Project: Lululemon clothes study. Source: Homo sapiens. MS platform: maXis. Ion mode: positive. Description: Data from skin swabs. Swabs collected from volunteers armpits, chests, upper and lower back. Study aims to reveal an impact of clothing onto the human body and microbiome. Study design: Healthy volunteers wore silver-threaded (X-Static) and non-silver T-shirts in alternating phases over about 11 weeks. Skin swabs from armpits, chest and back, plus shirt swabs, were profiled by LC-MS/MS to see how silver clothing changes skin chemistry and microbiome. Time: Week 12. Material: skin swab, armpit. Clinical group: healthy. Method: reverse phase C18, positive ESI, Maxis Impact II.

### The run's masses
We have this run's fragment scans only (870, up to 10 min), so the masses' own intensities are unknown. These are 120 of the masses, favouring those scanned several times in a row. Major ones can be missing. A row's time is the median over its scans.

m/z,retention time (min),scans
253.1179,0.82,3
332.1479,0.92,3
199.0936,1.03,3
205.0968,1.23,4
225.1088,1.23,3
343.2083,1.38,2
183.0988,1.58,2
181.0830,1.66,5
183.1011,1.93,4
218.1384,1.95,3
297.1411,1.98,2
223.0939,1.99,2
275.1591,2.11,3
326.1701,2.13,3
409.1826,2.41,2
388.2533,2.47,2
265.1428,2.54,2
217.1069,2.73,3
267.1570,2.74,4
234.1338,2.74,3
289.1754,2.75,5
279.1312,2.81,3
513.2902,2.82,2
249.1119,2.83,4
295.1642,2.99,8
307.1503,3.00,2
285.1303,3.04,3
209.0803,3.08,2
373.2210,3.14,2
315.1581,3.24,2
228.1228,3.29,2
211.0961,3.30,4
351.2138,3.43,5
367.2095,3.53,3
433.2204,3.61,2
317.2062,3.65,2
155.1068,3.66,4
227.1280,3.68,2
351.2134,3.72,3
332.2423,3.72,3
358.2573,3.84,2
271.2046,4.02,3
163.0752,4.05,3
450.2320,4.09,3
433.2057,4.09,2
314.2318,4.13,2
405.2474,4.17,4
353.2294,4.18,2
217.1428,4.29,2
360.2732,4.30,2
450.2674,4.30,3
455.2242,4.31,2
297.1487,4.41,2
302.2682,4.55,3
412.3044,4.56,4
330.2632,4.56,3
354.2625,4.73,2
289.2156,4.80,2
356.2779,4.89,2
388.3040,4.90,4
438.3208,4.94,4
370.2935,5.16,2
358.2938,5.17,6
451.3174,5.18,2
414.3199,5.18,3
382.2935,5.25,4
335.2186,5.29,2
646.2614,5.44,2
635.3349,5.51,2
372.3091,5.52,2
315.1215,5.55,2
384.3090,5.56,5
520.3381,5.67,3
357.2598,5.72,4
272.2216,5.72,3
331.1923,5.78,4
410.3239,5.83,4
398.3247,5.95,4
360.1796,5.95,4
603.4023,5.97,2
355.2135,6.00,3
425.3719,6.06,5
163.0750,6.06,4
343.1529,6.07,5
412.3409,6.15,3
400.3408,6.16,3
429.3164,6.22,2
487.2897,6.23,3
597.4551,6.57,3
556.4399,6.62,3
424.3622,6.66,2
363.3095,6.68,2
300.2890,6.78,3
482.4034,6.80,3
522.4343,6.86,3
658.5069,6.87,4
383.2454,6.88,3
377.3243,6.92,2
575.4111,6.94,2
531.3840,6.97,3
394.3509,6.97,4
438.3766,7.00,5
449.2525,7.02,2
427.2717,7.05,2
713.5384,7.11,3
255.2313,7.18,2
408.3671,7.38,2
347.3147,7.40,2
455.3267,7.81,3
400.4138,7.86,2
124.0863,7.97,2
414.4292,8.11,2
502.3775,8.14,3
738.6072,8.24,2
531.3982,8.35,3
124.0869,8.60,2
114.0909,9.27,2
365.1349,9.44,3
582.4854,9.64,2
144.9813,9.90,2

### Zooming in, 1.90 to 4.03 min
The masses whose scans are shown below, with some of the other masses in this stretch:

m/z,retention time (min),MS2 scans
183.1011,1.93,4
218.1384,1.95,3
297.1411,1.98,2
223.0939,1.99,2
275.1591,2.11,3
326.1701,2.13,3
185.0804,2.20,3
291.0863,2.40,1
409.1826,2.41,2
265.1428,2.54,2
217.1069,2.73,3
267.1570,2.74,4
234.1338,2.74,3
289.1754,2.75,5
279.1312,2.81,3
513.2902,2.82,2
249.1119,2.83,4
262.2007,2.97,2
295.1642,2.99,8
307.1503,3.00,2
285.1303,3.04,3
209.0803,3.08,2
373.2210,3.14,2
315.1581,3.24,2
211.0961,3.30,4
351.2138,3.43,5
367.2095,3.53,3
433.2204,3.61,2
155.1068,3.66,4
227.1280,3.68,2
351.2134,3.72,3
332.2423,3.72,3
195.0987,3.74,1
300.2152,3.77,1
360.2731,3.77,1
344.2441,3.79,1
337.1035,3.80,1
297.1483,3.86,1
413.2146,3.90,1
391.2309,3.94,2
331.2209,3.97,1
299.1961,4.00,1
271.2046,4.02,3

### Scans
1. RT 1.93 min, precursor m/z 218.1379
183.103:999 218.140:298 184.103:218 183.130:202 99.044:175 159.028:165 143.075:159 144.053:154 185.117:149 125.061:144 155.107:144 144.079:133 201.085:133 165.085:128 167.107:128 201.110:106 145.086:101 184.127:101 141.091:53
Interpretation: C10H20NO4+; most likely C10H16O4 as [M+NH4]+. No structure assigned.
Ranked candidates for C10H16O4 [M+NH4]+:
  6,9-dioxo-decanoic acid, CC(=O)CCC(=O)CCCCC(=O)O, p=0.06
  2-[1-(carboxymethyl)cyclohexyl]acetic acid, O=C(O)CC1(CC(=O)O)CCCCC1, p=0.04
  CC12CCC3(C)C(C)(OOC3(C)O1)O2, p=0.04
  something else, p=0.86
Peaks:
  218.140 = C10H20NO4+ precursor
  201.110 = C10H17O4+ loss of NH3
  183.103 = C10H15O3+ loss of H2O + NH3
  155.107 = C9H15O2+ loss of CH5NO2
  145.086 = C7H13O3+ loss of C3H7NO
  141.091 = C8H13O2+ loss of C2H7NO2
  125.061 = C7H9O2+
  99.044 = C5H7O2+

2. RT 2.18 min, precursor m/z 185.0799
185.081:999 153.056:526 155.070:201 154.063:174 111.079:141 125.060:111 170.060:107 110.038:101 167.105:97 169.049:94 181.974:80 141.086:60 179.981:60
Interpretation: The ion is C9H13O4+.
Peaks:
  185.081 = C9H13O4+ precursor
  169.049 = C8H9O4+ loss of CH4
  155.070 = C8H11O3+ loss of CH2O
  153.056 = C8H9O3+ loss of CH4O
  125.060 = C7H9O2+ loss of C2H4O2
  111.079 = C7H11O+ loss of C2H2O3

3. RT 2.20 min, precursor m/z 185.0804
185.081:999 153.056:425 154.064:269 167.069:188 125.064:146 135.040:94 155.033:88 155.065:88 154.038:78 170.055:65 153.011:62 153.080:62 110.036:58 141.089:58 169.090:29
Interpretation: C9H13O4+; most likely C9H12O4 as [M+H]+. No structure assigned. Class: Phenols.
Ranked candidates for C9H12O4 [M+H]+:
  3,4,5-Trimethoxyphenol, COc1cc(O)cc(OC)c1OC, p=0.34
  2,3,5-trimethoxyphenol, COc1cc(O)c(OC)c(OC)c1, p=0.09
  2-(dimethoxymethyl)-6-methylidenepyran-4-ol, C=C1C=C(O)C=C(C(OC)OC)O1, p=0.05
  2,4,5-trimethoxyphenol, COc1cc(OC)c(OC)cc1O, p=0.04
  something else, p=0.48
Peaks:
  185.081 = C9H13O4+ precursor
  167.069 = C9H11O3+ loss of H2O
  155.033 = C7H7O4+ loss of C2H6
  153.056 = C8H9O3+ loss of CH4O

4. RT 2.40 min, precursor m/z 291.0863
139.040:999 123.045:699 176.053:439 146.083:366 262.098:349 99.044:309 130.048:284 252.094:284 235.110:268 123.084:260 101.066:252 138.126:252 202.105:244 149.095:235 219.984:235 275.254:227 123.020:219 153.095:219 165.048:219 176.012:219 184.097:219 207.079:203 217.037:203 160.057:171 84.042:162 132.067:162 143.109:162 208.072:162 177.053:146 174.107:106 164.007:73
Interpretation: Best ion formula, uncertain: C15H15O6+. Much of the strong signal is not assigned to this ion.

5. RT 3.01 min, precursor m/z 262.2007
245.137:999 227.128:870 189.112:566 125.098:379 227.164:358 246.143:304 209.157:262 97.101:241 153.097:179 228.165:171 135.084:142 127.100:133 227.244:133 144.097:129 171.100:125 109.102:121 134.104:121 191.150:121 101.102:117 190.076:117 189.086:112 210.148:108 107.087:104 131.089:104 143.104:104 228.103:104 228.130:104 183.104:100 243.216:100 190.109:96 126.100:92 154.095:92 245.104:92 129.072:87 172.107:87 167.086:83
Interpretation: The ion is C13H28NO4+. This scan alone may not settle the call. Much of the strong signal is not assigned to this ion.

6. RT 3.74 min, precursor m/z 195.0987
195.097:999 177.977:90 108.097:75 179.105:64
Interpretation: Best ion formula, uncertain: C9H16NaO3+. This scan alone may not settle the call.

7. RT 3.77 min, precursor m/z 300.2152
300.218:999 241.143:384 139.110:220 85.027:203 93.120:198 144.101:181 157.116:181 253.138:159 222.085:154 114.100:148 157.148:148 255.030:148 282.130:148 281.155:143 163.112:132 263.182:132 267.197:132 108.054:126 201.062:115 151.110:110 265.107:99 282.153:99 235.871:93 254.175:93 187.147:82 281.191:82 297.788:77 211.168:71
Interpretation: Best ion formula, uncertain: C16H30NO4+. This scan alone may not settle the call.

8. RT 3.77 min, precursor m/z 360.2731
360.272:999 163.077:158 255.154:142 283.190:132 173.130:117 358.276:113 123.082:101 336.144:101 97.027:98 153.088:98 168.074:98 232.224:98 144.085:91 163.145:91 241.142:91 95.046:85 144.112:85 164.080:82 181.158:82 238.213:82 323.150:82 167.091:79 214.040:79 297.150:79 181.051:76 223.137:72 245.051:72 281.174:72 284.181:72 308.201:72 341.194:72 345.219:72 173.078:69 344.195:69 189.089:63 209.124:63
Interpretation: The ion is C19H38NO5+. This scan alone may not settle the call.

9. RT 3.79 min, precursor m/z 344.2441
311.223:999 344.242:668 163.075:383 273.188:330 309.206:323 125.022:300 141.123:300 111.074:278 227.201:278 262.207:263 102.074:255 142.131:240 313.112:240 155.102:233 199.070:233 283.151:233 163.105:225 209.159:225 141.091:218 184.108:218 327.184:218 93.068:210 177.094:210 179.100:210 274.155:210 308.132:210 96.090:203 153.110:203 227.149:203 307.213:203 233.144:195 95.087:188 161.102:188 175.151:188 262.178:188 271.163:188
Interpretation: Best ion formula, uncertain: C18H34NO5+. This scan alone may not settle the call. Much of the strong signal is not assigned to this ion.

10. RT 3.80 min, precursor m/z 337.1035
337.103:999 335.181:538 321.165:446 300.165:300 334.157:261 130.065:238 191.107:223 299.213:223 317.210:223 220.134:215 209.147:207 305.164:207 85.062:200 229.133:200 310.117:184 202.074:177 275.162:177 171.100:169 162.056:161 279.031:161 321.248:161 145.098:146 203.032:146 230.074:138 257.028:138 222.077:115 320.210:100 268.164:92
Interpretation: Best ion formula, uncertain: C18H18NaO5+. This ion alone may not settle the call. Much of the strong signal is not assigned to this ion.

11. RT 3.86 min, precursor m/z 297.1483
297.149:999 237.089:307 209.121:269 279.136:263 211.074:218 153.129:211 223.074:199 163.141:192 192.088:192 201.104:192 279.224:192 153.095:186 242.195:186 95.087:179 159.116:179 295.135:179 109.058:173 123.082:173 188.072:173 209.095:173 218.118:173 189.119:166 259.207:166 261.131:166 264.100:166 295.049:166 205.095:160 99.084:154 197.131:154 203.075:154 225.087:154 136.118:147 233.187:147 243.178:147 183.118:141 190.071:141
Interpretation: Best ion formula, uncertain: C19H21O3+. Much of the strong signal is not assigned to this ion.

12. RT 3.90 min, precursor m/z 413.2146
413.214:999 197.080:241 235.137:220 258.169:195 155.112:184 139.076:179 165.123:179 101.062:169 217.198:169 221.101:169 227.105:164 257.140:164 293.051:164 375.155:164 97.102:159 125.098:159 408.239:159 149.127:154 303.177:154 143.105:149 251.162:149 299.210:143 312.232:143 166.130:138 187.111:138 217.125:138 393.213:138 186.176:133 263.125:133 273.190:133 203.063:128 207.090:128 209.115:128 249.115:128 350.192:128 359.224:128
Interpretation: The ion is C19H34NaO8+. This ion alone may not settle the call.

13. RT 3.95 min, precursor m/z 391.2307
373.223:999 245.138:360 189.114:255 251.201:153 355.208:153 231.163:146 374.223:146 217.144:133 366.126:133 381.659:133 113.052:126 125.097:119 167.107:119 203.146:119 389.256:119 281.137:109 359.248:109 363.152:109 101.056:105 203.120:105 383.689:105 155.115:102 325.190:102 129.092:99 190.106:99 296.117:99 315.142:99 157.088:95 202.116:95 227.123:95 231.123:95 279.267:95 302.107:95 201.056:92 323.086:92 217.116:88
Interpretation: [M+H]+ of C20H32F2O5; a weak lead is Lubiprostone, CCCCC(F)(F)C1(O)CCC2C(CC(=O)C2CCCCCCC(=O)O)O1 or something close to it. This scan alone may not settle the call.
Ranked candidates for C20H32F2O5 [M+H]+:
  Lubiprostone, CCCCC(F)(F)C1(O)CCC2C(CC(=O)C2CCCCCCC(=O)O)O1, p=0.38
  something else, p=0.62
Peaks:
  373.223 = C20H31F2O4+ loss of H2O
  355.208 = C20H29F2O3+ loss of 2 H2O
  231.123 = C11H19O5+
  227.123 = C13H17F2O+
  217.144 = C11H21O4+
  189.114 = C9H17O4+
  129.092 = C7H13O2+
  125.097 = C8H13O+

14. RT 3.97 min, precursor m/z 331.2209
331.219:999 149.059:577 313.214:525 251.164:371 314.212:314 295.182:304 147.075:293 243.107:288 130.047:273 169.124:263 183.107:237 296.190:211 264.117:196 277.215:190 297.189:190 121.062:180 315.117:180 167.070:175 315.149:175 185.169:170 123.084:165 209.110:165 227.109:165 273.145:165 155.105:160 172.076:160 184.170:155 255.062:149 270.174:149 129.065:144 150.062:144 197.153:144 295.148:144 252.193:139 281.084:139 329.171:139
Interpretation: The ion is C16H31N2O5+. This scan alone may not settle the call.

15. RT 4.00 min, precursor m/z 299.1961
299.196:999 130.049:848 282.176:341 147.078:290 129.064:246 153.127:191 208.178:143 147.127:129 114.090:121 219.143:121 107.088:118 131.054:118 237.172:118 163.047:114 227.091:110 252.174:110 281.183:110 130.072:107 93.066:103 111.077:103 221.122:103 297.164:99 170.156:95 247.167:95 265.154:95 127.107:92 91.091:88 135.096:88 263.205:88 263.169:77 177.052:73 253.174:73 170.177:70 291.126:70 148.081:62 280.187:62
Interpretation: C15H27N2O4+; most likely C15H26N2O4 as [M+H]+. No structure assigned.
Peaks:
  299.196 = C15H27N2O4+ precursor
  281.183 = C15H25N2O3+ loss of H2O
  265.154 = C14H21N2O3+
  247.167 = C11H23N2O4+ loss of C4H4
  153.127 = C10H17O+
  147.078 = C5H11N2O3+
  130.049 = C5H8NO3+
  129.064 = C5H9N2O2+
  114.090 = C6H12NO+
  93.066 = C2H9N2O2+

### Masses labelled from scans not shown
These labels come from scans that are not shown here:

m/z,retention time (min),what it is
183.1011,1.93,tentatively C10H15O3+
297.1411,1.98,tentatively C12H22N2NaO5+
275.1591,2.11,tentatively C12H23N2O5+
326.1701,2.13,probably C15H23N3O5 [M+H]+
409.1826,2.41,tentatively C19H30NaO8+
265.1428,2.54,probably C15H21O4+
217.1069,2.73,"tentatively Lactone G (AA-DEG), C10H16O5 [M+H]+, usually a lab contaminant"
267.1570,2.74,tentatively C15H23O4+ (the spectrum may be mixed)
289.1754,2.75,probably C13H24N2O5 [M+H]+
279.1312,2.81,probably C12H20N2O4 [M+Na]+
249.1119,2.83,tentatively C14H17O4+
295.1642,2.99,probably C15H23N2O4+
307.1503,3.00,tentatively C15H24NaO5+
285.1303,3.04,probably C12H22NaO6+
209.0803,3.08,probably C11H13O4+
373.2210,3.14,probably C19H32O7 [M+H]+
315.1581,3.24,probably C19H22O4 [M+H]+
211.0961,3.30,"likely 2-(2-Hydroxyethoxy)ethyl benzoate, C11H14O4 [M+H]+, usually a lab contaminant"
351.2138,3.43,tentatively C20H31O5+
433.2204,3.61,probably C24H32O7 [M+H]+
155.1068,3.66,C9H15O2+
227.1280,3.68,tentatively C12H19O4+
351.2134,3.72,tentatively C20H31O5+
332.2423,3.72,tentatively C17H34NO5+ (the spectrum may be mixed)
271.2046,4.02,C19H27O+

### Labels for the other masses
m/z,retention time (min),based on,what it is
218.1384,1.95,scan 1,probably C10H16O4 [M+NH4]+
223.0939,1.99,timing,probably [M+Na]+ of the molecule that gives 218.1384 (C10H16O4)
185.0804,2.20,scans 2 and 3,probably C9H12O4 [M+H]+
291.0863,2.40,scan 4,tentatively C15H15O6+ (the spectrum may be mixed)
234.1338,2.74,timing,"probably [M+NH4]+ of the molecule that gives 217.1069 (tentatively Lactone G (AA-DEG)), usually a lab contaminant"
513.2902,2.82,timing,probably [2M+H]+ of the molecule that gives 279.1312 (C12H20N2O4)
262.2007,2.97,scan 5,probably C13H28NO4+ (the spectrum may be mixed)
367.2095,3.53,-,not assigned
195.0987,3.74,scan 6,tentatively C9H16NaO3+
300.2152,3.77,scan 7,tentatively C16H30NO4+
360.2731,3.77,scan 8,probably C19H38NO5+
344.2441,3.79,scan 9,tentatively C18H34NO5+ (the spectrum may be mixed)
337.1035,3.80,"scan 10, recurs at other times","tentatively C18H18NaO5+ (the spectrum may be mixed) (perhaps background, or a peak's tail)"
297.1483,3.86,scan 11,tentatively C19H21O3+ (the spectrum may be mixed)
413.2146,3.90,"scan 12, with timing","probably C19H34NaO8+, though it may just be [M+Na]+ of the molecule that gives 391.2309 (tentatively Lubiprostone or an isomer)"
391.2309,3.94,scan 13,"tentatively Lubiprostone or an isomer, C20H32F2O5 [M+H]+"
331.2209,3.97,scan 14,probably C16H31N2O5+
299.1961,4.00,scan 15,probably C15H26N2O4 [M+H]+

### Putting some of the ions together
- At 1.95 min, 2 masses probably come from one molecule, C10H16O4: 218.1384 [M+NH4]+ and 223.0939 [M+Na]+.
- At 2.73 min, 2 masses probably come from one molecule, tentatively Lactone G (AA-DEG) (C10H16O5), usually a lab contaminant: 217.1069 [M+H]+ and 234.1338 [M+NH4]+.
- At 2.81 min, 2 masses probably come from one molecule, C12H20N2O4: 279.1312 [M+Na]+ and 513.2902 [2M+H]+.